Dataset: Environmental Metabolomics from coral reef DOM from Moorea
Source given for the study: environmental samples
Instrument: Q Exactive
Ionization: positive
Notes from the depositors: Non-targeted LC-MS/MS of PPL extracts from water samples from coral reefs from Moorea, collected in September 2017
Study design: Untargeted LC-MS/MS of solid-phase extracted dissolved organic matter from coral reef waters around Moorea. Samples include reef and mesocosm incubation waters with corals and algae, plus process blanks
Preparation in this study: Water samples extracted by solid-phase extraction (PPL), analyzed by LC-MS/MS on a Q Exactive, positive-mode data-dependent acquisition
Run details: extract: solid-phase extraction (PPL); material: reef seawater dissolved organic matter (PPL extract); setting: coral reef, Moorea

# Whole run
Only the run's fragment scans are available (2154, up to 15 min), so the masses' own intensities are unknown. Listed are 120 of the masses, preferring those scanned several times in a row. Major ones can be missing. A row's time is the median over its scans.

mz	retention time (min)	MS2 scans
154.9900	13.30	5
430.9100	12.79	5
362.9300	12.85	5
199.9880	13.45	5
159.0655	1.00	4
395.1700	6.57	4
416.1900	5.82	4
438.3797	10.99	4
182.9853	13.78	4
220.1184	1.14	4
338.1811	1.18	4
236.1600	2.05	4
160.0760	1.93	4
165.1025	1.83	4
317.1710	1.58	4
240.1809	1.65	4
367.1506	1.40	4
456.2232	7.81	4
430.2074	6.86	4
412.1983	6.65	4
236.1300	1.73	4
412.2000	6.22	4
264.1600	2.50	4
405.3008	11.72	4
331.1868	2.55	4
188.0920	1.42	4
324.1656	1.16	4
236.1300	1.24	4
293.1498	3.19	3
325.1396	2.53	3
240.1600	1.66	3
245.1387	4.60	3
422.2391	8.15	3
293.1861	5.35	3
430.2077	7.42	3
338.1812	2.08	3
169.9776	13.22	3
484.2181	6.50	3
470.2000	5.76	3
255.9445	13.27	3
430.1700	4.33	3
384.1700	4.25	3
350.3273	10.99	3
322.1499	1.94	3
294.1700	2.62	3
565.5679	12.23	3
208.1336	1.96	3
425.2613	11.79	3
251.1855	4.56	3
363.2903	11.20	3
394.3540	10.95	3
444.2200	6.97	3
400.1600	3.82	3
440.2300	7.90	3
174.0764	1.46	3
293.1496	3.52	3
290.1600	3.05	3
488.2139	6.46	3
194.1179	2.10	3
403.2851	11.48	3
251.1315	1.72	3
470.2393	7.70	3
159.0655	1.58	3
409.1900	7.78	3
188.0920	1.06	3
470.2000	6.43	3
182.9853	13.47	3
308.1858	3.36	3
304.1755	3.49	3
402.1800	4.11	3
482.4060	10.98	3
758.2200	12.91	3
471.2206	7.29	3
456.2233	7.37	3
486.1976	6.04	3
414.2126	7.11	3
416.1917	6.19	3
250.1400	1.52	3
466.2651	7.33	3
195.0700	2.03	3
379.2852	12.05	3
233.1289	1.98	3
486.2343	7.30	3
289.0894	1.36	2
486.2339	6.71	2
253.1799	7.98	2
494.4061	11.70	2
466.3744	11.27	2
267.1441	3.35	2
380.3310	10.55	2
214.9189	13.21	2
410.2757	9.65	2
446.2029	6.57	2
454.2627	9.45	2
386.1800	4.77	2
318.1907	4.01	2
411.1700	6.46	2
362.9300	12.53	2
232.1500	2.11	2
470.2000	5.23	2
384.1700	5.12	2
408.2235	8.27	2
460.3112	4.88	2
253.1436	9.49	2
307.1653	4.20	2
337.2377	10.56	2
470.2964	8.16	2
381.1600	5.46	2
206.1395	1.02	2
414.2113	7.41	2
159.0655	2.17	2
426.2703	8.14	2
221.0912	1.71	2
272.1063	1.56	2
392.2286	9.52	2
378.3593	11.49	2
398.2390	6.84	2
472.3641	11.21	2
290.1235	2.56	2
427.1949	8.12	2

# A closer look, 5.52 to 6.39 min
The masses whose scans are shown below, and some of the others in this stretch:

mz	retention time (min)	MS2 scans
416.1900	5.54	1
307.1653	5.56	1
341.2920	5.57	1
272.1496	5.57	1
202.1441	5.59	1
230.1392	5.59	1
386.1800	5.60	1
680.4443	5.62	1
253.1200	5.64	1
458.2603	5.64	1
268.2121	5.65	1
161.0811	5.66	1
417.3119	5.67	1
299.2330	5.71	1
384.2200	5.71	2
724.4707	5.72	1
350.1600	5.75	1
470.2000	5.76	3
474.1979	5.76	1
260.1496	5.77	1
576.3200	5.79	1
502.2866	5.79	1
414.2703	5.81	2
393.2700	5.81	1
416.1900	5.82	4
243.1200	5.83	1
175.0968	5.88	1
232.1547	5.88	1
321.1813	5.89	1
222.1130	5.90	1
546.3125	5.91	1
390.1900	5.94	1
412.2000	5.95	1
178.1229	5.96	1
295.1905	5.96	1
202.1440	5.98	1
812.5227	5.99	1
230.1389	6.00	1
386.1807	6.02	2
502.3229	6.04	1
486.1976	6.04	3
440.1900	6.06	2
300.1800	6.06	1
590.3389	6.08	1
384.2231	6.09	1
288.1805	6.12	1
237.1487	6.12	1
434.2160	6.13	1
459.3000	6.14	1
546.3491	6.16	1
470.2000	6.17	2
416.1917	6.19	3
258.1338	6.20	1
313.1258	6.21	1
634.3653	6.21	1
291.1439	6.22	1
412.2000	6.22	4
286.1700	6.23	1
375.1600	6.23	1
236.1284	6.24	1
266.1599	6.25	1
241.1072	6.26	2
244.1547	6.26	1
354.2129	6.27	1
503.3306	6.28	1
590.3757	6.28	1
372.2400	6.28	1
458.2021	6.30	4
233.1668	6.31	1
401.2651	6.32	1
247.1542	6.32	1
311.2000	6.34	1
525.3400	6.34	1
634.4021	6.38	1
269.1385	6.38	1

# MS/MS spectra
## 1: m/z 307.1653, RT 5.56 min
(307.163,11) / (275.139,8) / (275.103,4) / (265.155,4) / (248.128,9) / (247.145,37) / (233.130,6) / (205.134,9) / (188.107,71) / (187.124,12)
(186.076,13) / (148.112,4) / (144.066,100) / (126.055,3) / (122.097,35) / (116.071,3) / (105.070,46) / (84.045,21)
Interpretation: Likely formula C16H22N2O4 ([M+H]+, ion C16H23N2O4+). Likely class: Carboxylic acids and derivatives.
Fragment ions: 84.045 = C4H6NO+; 105.070 = C8H9+; 122.097 = C8H12N+; 144.066 = C6H10NO3+; 186.076 = C8H12NO4+; 187.124 = C12H15N2+; 188.107 = C12H14NO+; 205.134 = C12H17N2O+; 233.130 = C13H17N2O2+ (loss of C3H6O2); 247.145 = C14H19N2O2+ (loss of C2H4O2); 248.128 = C14H18NO3+ (loss of C2H5NO); 275.139 = C15H19N2O3+ (loss of CH4O); 307.163 = C16H23N2O4+ (precursor)
Chance of each structure for C16H22N2O4 [M+H]+: COC(=O)C(CCC(=O)NCCc1ccccc1)NC(C)=O (in silico) 21%; other 79%

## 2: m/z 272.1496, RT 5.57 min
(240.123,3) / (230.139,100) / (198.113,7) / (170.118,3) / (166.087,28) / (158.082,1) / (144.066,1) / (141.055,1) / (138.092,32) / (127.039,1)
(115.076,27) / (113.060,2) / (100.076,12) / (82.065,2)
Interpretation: Composition C13H22NO5+; not identified further.
Fragment ions: 100.076 = C5H10NO+; 115.076 = C6H11O2+; 138.092 = C8H12NO+; 166.087 = C9H12NO2+; 198.113 = C10H16NO3+ (loss of C3H6O2); 230.139 = C11H20NO4+ (loss of C2H2O)

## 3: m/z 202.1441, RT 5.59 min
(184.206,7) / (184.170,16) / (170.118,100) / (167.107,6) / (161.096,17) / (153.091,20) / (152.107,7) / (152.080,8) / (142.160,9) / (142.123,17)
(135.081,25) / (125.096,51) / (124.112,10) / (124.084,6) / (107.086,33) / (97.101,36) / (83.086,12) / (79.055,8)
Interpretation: Likely formula C10H19NO3 ([M+H]+, ion C10H20NO3+). Likely class: Fatty Acyls.
Fragment ions: 79.055 = C6H7+; 83.086 = C6H11+; 97.101 = C7H13+; 107.086 = C8H11+; 124.112 = C8H14N+ (loss of C2H6O3); 125.096 = C8H13O+ (loss of C2H7NO2); 135.081 = C9H11O+; 142.123 = C8H16NO+ (loss of C2H4O2); 152.107 = C9H14NO+; 153.091 = C9H13O2+; 167.107 = C10H15O2+ (loss of H2O + NH3); 170.118 = C9H16NO2+ (loss of CH4O)
Chance of each structure for C10H19NO3 [M+H]+: methyl 9-amino-9-oxononanoate, COC(=O)CCCCCCCC(N)=O 42%; 10-amino-10-oxodecanoic acid, NC(=O)CCCCCCCCC(=O)O 3%; 8-amino-3,6-dimethyl-8-oxooctanoic acid, CC(CCC(C)CC(=O)O)CC(N)=O 3%; other 52%

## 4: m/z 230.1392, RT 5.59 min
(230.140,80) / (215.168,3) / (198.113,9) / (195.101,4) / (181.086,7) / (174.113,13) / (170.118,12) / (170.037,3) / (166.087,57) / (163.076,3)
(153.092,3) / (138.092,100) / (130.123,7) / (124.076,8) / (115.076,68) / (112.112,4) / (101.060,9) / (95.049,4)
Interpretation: Composition C11H20NO4+; not identified further.
Fragment ions: 101.060 = C5H9O2+; 115.076 = C6H11O2+; 124.076 = C7H10NO+; 130.123 = C7H16NO+; 138.092 = C8H12NO+ (loss of C3H8O3); 166.087 = C9H12NO2+; 170.118 = C9H16NO2+ (loss of C2H4O2); 174.113 = C8H16NO3+ (loss of C3H4O); 181.086 = C10H13O3+; 198.113 = C10H16NO3+ (loss of CH4O); 230.140 = C11H20NO4+ (precursor)

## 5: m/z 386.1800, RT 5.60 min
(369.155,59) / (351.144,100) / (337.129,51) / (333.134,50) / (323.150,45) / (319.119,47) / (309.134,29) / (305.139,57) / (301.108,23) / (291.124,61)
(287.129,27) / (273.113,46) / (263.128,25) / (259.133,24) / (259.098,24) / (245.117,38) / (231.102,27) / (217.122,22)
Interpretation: Likely formula C18H24O8 ([M+NH4]+, ion C18H28NO8+).
Fragment ions: 217.122 = C14H17O2+; 245.117 = C15H17O3+; 259.098 = C15H15O4+; 259.133 = C16H19O3+; 263.128 = C15H19O4+; 273.113 = C16H17O4+; 287.129 = C17H19O4+; 291.124 = C16H19O5+; 301.108 = C17H17O5+; 305.139 = C17H21O5+; 309.134 = C16H21O6+ (loss of C2H7NO2); 319.119 = C17H19O6+; 323.150 = C17H23O6+ (loss of CH5NO2); 333.134 = C18H21O6+ (loss of 2 H2O + NH3); 337.129 = C17H21O7+; 351.144 = C18H23O7+ (loss of H2O + NH3); 369.155 = C18H25O8+ (loss of NH3)

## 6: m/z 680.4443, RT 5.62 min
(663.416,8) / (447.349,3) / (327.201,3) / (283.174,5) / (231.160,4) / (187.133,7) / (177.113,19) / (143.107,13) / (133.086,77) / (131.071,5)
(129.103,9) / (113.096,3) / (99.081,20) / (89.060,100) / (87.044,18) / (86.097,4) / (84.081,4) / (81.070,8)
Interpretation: Likely formula C30H62O15 ([M+NH4]+, ion C30H66NO15+).
Fragment ions: 81.070 = C6H9+; 87.044 = C4H7O2+; 89.060 = C4H9O2+; 99.081 = C6H11O+; 131.071 = C6H11O3+; 133.086 = C6H13O3+; 143.107 = C8H15O2+; 177.113 = C8H17O4+; 187.133 = C10H19O3+; 663.416 = C30H63O15+ (loss of NH3)
Chance of each structure for C30H62O15 [M+NH4]+: CCC(COCCOCCOCCOCCO)(COCCOCCOCCOCCO)COCCOCCOCCOCCO (in silico) 10%; OCCOCCOCCOCCOCCOCCOCCCCOCCOCCOCCOCCOCCOCCOCCO 4%; other 86%

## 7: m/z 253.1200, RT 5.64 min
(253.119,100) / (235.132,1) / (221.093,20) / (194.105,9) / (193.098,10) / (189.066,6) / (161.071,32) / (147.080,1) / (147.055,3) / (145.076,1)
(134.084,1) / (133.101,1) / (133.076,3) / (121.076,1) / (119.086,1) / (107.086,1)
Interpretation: Losses from the precursor: CH4O to 221.093, C2H4O2 to 193.098. Fragments with one fitting formula: 133.076 C8H9N2+.

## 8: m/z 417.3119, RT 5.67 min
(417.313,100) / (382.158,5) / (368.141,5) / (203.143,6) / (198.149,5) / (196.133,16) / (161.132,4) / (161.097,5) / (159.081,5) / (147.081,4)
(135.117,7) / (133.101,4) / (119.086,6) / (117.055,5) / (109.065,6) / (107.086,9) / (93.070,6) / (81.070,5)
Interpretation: Best ion formula, uncertain: C25H41N2O3+.
Fragment ions: 81.070 = C6H9+; 93.070 = C7H9+; 107.086 = C8H11+; 109.065 = C7H9O+; 117.055 = C5H9O3+; 119.086 = C9H11+; 133.101 = C10H13+; 135.117 = C10H15+; 147.081 = C10H11O+; 159.081 = C11H11O+; 161.097 = C11H13O+; 161.132 = C12H17+; 196.133 = C11H18NO2+; 198.149 = C11H20NO2+; 203.143 = C14H19O+; 417.313 = C25H41N2O3+ (precursor)

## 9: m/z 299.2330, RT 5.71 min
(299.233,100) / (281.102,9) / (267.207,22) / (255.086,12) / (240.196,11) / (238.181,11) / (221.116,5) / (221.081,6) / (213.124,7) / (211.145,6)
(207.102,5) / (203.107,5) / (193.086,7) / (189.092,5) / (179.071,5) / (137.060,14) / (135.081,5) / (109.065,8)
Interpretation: Losses from the precursor: CH4O to 267.207. Fragments with one fitting formula: 109.065 C7H9O+.

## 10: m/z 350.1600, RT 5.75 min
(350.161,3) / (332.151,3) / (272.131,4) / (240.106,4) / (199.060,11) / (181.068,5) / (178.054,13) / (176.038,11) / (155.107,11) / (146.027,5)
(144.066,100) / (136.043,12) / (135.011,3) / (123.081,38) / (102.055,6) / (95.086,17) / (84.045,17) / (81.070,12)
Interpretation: Candidate ion formulas, none certain: C10H30N3O6P2+ 0.13. Fragments with one fitting formula: 155.107 C9H15O2+, 144.066 C6H10NO3+, 123.081 C8H11O+, 102.055 C4H8NO2+, 95.086 C7H11+, 84.045 C4H6NO+, 81.070 C6H9+. Possible markers: 84.045 (glutamate or glutamine fragment).

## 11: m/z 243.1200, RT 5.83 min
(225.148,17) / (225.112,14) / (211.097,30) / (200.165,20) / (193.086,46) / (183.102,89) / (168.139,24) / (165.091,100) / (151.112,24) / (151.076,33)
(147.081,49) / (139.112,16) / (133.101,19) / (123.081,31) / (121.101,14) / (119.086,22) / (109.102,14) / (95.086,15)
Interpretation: Fragments with one fitting formula: 133.101 C10H13+, 119.086 C9H11+.

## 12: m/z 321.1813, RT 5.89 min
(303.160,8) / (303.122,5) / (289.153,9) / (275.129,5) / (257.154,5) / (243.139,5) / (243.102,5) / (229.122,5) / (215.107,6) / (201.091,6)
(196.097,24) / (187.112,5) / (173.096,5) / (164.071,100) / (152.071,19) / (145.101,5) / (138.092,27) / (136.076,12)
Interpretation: Best ion formula, uncertain: C17H25N2O4+.
Fragment ions: 136.076 = C8H10NO+; 138.092 = C8H12NO+; 145.101 = C11H13+; 152.071 = C8H10NO2+; 164.071 = C9H10NO2+; 173.096 = C12H13O+; 187.112 = C13H15O+; 196.097 = C10H14NO3+; 201.091 = C13H13O2+; 215.107 = C14H15O2+; 243.102 = C15H15O3+; 243.139 = C16H19O2+ (loss of CH6N2O2); 275.129 = C16H19O4+ (loss of CH6N2)

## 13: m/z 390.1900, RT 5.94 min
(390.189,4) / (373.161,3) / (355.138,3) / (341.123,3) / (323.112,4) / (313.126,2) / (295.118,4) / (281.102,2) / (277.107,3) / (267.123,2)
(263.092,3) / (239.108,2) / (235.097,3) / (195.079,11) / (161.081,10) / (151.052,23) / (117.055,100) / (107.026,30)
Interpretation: [M+NH4]+ of C15H29ClO8; best candidate, uncertain: COC(=O)COCCOCCOCCOCCOCCOCCCl. Likely class: Carboxylic acids and derivatives.
Fragment ions: 107.026 = C4H8ClO+; 117.055 = C5H9O3+; 151.052 = C6H12ClO2+; 161.081 = C7H13O4+; 195.079 = C8H16ClO3+; 390.189 = C15H33ClNO8+ (precursor)
Chance of each structure for C15H29ClO8 [M+NH4]+: COC(=O)COCCOCCOCCOCCOCCOCCCl 63%; O=C(O)CCOCCOCCOCCOCCOCCOCCCl 6%; other 31%

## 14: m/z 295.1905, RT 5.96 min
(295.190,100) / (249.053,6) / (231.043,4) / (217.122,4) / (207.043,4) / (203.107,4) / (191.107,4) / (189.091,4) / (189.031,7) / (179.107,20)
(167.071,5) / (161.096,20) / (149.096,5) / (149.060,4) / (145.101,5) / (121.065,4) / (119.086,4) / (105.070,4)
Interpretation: Likely formula C17H26O4 ([M+H]+, ion C17H27O4+).
Fragment ions: 105.070 = C8H9+; 119.086 = C9H11+; 121.065 = C8H9O+; 145.101 = C11H13+; 149.060 = C9H9O2+; 149.096 = C10H13O+; 161.096 = C11H13O+; 167.071 = C9H11O3+; 179.107 = C11H15O2+; 191.107 = C12H15O2+; 217.122 = C14H17O2+; 295.190 = C17H27O4+ (precursor)

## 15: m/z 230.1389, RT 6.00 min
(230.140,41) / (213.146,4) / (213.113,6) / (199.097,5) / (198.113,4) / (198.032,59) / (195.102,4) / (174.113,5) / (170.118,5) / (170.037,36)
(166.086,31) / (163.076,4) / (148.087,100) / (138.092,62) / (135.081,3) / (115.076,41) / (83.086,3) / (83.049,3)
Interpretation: Composition C11H20NO4+; not identified further.

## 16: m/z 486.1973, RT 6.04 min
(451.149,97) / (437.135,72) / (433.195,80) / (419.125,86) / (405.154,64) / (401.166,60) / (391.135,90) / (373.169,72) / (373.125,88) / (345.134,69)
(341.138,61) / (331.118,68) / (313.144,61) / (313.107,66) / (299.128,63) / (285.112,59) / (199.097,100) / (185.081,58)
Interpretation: Best ion formula, uncertain: C22H32NO11+.
Fragment ions: 185.081 = C9H13O4+; 199.097 = C10H15O4+; 313.144 = C19H21O4+; 341.138 = C20H21O5+; 345.134 = C19H21O6+; 405.154 = C21H25O8+; 433.195 = C19H31NO10+•

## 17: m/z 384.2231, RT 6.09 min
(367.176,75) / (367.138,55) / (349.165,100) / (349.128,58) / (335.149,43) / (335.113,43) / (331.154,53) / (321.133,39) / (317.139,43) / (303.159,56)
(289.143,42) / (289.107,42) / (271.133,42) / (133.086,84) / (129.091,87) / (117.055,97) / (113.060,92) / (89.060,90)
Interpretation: Composition C16H34NO9+; not identified further. A better scan would help confirm this. Some main peaks are unassigned, so the spectrum may be mixed.

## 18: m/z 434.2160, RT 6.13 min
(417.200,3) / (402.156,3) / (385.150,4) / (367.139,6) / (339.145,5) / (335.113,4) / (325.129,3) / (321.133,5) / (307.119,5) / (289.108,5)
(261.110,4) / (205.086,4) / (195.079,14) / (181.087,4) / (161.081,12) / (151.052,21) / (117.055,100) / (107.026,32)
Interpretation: [M+NH4]+ of C17H33ClO9; best candidate, uncertain: COC(=O)COCCOCCOCCOCCOCCOCCOCCCl. Likely class: Carboxylic acids and derivatives.
Fragment ions: 107.026 = C4H8ClO+; 117.055 = C5H9O3+; 151.052 = C6H12ClO2+; 161.081 = C7H13O4+; 195.079 = C8H16ClO3+
Chance of each structure for C17H33ClO9 [M+NH4]+: COC(=O)COCCOCCOCCOCCOCCOCCOCCCl 60%; O=C(O)CCOCCOCCOCCOCCOCCOCCOCCCl 4%; other 36%

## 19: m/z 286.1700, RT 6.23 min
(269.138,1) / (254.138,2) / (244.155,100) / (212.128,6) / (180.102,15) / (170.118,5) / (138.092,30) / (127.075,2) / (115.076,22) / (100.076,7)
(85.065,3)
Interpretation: Fragments with one fitting formula: 138.092 C8H12NO+, 100.076 C5H10NO+.

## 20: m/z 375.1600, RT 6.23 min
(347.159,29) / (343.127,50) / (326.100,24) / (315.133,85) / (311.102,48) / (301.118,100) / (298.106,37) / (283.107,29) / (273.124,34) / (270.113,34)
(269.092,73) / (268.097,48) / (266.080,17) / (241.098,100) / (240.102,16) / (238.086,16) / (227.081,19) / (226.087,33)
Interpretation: Reads as metal adduct ion.

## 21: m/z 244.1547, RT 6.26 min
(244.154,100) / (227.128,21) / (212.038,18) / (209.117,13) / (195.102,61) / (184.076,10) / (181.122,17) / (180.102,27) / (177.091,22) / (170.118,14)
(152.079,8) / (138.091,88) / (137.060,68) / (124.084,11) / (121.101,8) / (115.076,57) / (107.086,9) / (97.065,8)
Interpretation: Composition C12H22NO4+; not identified further.
Fragment ions: 97.065 = C6H9O+; 107.086 = C8H11+; 115.076 = C6H11O2+; 121.101 = C9H13+; 138.091 = C8H12NO+; 170.118 = C9H16NO2+ (loss of C3H6O2); 177.091 = C11H13O2+; 180.102 = C10H14NO2+; 181.122 = C11H17O2+ (loss of CH5NO2); 195.102 = C11H15O3+; 209.117 = C12H17O3+ (loss of H2O + NH3); 227.128 = C12H19O4+ (loss of NH3); 244.154 = C12H22NO4+ (precursor)

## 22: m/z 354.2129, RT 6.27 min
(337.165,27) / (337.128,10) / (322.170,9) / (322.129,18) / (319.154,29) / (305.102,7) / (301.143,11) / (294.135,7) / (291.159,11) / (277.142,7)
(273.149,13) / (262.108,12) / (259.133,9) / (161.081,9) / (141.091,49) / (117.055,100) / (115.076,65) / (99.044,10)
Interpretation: Likely formula C15H28O8 ([M+NH4]+, ion C15H32NO8+).
Fragment ions: 99.044 = C5H7O2+; 115.076 = C6H11O2+; 117.055 = C5H9O3+; 141.091 = C8H13O2+; 161.081 = C7H13O4+

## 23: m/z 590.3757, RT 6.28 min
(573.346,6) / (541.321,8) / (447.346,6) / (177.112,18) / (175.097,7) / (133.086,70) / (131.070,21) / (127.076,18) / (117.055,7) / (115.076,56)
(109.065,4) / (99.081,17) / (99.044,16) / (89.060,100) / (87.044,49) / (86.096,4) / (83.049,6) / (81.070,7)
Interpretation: Likely formula C26H52O13 ([M+NH4]+, ion C26H56NO13+). Likely class: Organooxygen compounds.
Fragment ions: 81.070 = C6H9+; 83.049 = C5H7O+; 87.044 = C4H7O2+; 89.060 = C4H9O2+; 99.044 = C5H7O2+; 99.081 = C6H11O+; 109.065 = C7H9O+; 115.076 = C6H11O2+; 117.055 = C5H9O3+; 127.076 = C7H11O2+; 131.070 = C6H11O3+; 133.086 = C6H13O3+; 175.097 = C8H15O4+; 177.112 = C8H17O4+; 541.321 = C25H49O12+
Chance of each structure for C26H52O13 [M+NH4]+: C=COCCOCCOCCOCCOCCOCCOCCOCCOCCOCCOCCOCCO 25%; C=CCOCC(O)COCCOCCOCCOCCOCCOCCOCCOCCOCCOCCO 4%; other 71%

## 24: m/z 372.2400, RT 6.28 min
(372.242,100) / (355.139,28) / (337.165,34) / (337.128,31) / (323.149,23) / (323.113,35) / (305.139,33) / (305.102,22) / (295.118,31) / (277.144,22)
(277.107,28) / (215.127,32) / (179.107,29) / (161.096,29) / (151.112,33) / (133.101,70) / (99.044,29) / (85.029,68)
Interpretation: Fragments with one fitting formula: 151.112 C10H15O+, 133.101 C10H13+, 99.044 C5H7O2+, 85.029 C4H5O2+.

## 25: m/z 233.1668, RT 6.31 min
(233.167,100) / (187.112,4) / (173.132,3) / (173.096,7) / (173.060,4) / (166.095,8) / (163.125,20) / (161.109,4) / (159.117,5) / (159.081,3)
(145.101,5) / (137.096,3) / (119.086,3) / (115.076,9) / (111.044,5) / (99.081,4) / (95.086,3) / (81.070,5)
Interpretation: Fragments with one fitting formula: 173.096 C12H13O+, 159.117 C12H15+, 145.101 C11H13+, 137.096 C9H13O+, 119.086 C9H11+, 99.081 C6H11O+, 95.086 C7H11+, 81.070 C6H9+.

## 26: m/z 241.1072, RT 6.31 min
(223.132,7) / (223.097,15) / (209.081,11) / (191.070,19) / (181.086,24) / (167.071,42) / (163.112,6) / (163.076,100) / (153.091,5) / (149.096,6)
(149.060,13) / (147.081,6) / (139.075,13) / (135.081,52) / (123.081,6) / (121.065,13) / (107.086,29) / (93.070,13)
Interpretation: Likely formula C12H16O5 ([M+H]+, ion C12H17O5+).
Fragment ions: 93.070 = C7H9+; 107.086 = C8H11+; 121.065 = C8H9O+; 123.081 = C8H11O+; 135.081 = C9H11O+; 139.075 = C8H11O2+; 147.081 = C10H11O+ (loss of C2H6O4); 149.060 = C9H9O2+ (loss of C3H8O3); 149.096 = C10H13O+ (loss of C2H4O4); 153.091 = C9H13O2+ (loss of C3H4O3); 163.076 = C10H11O2+ (loss of C2H6O3); 163.112 = C11H15O+ (loss of CH2O4); 167.071 = C9H11O3+ (loss of C3H6O2); 181.086 = C10H13O3+ (loss of C2H4O2); 191.070 = C11H11O3+; 209.081 = C11H13O4+ (loss of CH4O); 223.097 = C12H15O4+ (loss of H2O)

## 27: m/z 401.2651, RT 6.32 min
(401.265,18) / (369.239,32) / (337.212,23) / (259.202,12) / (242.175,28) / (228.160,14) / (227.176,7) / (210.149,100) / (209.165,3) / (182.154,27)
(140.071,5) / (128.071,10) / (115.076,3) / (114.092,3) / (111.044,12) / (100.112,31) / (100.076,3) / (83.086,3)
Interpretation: Likely formula C20H36N2O6 ([M+H]+, ion C20H37N2O6+). Likely class: Fatty Acyls.
Fragment ions: 100.112 = C6H14N+; 111.044 = C6H7O2+; 128.071 = C6H10NO2+; 140.071 = C7H10NO2+; 182.154 = C11H20NO+; 210.149 = C12H20NO2+; 227.176 = C12H23N2O2+; 228.160 = C12H22NO3+; 242.175 = C13H24NO3+; 259.202 = C13H27N2O3+; 337.212 = C18H29N2O4+; 369.239 = C19H33N2O5+ (loss of CH4O); 401.265 = C20H37N2O6+ (precursor)
Chance of each structure for C20H36N2O6 [M+H]+: COC(=O)CCCCC(=O)NCCCCCCNC(=O)CCCCC(=O)OC 24%; O=C(O)CCCCCC(=O)NCCCCCCNC(=O)CCCCCC(=O)O 3%; other 73%

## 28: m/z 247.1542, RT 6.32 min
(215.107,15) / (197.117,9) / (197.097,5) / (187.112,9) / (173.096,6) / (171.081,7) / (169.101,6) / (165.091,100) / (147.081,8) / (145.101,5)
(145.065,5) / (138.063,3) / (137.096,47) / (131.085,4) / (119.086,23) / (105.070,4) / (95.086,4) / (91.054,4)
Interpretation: Likely formula C12H22O5 ([M+H]+, ion C12H23O5+).
Fragment ions: 91.054 = C7H7+; 119.086 = C9H11+; 137.096 = C9H13O+; 145.065 = C10H9O+; 145.101 = C11H13+; 147.081 = C10H11O+; 165.091 = C10H13O2+; 197.117 = C11H17O3+

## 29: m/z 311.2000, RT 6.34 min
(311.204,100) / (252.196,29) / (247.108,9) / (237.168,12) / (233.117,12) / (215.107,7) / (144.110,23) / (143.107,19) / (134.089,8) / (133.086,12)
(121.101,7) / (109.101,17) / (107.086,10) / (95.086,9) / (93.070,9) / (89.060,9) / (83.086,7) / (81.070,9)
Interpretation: Fragments with one fitting formula: 143.107 C8H15O2+, 133.086 C6H13O3+, 121.101 C9H13+, 109.101 C8H13+, 107.086 C8H11+, 95.086 C7H11+, 93.070 C7H9+, 89.060 C4H9O2+, 83.086 C6H11+, 81.070 C6H9+. Possible markers: 133.086 (polyethylene glycol unit), 89.060 (polyethylene glycol unit).

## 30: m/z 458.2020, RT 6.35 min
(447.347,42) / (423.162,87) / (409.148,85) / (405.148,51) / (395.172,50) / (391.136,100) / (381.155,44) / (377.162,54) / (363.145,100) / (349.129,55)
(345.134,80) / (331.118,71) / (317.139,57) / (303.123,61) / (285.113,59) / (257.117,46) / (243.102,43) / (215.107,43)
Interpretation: Likely formula C21H28O10 ([M+NH4]+, ion C21H32NO10+).
Fragment ions: 215.107 = C14H15O2+; 243.102 = C15H15O3+; 317.139 = C18H21O5+; 331.118 = C18H19O6+; 345.134 = C19H21O6+; 349.129 = C18H21O7+; 363.145 = C19H23O7+; 381.155 = C19H25O8+ (loss of C2H7NO2); 395.172 = C20H27O8+ (loss of CH5NO2)

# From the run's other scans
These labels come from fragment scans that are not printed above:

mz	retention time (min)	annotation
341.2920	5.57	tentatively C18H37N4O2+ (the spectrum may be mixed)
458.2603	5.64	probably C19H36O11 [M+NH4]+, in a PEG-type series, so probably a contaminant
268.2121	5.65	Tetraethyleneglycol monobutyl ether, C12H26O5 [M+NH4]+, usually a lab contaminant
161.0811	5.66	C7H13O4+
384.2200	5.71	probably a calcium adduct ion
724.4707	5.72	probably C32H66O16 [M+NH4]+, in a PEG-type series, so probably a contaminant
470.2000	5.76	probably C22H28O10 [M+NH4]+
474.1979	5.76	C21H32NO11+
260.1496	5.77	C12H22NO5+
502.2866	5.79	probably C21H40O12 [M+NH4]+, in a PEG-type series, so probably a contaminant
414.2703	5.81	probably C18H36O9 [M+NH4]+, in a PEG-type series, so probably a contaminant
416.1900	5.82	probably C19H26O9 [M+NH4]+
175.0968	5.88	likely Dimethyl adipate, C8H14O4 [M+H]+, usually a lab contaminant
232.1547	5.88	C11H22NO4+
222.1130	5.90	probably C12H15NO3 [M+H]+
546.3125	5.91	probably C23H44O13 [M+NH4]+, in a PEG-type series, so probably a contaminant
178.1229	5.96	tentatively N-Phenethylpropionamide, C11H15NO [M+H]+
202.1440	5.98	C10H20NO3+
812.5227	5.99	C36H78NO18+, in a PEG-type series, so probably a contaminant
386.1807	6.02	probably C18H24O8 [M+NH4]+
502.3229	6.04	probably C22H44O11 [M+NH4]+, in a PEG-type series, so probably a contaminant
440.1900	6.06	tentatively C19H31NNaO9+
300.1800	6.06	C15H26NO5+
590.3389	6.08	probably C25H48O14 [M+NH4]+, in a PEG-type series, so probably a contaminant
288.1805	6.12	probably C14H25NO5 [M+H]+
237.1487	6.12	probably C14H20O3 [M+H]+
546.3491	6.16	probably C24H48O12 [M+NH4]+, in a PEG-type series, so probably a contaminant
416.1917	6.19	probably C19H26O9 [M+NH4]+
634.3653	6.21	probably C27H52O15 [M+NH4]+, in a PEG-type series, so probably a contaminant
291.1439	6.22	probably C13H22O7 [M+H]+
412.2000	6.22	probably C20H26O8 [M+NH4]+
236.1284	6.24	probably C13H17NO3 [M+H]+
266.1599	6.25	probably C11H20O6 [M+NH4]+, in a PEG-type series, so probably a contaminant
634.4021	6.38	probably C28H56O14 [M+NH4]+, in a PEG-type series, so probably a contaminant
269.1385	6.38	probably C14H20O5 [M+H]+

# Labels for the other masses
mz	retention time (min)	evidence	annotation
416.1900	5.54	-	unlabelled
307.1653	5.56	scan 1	probably C16H22N2O4 [M+H]+
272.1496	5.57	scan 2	C13H22NO5+
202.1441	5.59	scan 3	probably C10H19NO3 [M+H]+
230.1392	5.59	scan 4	C11H20NO4+
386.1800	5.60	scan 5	probably C18H24O8 [M+NH4]+
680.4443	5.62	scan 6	probably C30H62O15 [M+NH4]+, in a PEG-type series, so probably a contaminant
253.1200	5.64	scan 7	unlabelled
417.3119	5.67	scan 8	tentatively C25H41N2O3+
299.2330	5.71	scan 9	unlabelled
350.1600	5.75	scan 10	unlabelled
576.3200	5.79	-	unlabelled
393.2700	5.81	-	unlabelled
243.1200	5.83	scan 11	unlabelled
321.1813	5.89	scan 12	tentatively C17H25N2O4+
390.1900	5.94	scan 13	tentatively COC(=O)COCCOCCOCCOCCOCCOCCCl, C15H29ClO8 [M+NH4]+, usually a lab contaminant
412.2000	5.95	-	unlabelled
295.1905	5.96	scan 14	probably C17H26O4 [M+H]+
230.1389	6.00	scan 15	probably C11H20NO4+
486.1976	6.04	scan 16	tentatively C22H32NO11+
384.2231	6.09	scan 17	probably C16H34NO9+ (the spectrum may be mixed), in a PEG-type series, so probably a contaminant
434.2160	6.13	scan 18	tentatively COC(=O)COCCOCCOCCOCCOCCOCCOCCCl, C17H33ClO9 [M+NH4]+, usually a lab contaminant
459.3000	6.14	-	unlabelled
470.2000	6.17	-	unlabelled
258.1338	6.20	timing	probably [M+NH4]+ of the molecule that gives 241.1072 (C12H16O5)
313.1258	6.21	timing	probably [M+Na]+ of the molecule that gives 291.1439 (C13H22O7)
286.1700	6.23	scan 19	unlabelled
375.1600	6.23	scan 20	probably a metal adduct ion
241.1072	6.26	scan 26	probably C12H16O5 [M+H]+
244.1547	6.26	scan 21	C12H22NO4+
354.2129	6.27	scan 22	probably C15H28O8 [M+NH4]+, in a PEG-type series, so probably a contaminant
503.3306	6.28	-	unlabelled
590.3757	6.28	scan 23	probably C26H52O13 [M+NH4]+, in a PEG-type series, so probably a contaminant
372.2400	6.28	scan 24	unlabelled
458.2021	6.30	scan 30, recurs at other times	probably C21H28O10 [M+NH4]+ (perhaps background, or a peak's tail)
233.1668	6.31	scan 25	unlabelled
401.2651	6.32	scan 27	probably C20H36N2O6 [M+H]+
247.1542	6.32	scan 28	probably C12H22O5 [M+H]+
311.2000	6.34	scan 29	unlabelled
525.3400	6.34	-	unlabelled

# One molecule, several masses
- At 6.22 min, 2 masses probably come from one molecule, C13H22O7: 291.1439 [M+H]+ and 313.1258 [M+Na]+.
- At 6.26 min, 2 masses probably come from one molecule, C12H16O5: 241.1072 [M+H]+ and 258.1338 [M+NH4]+.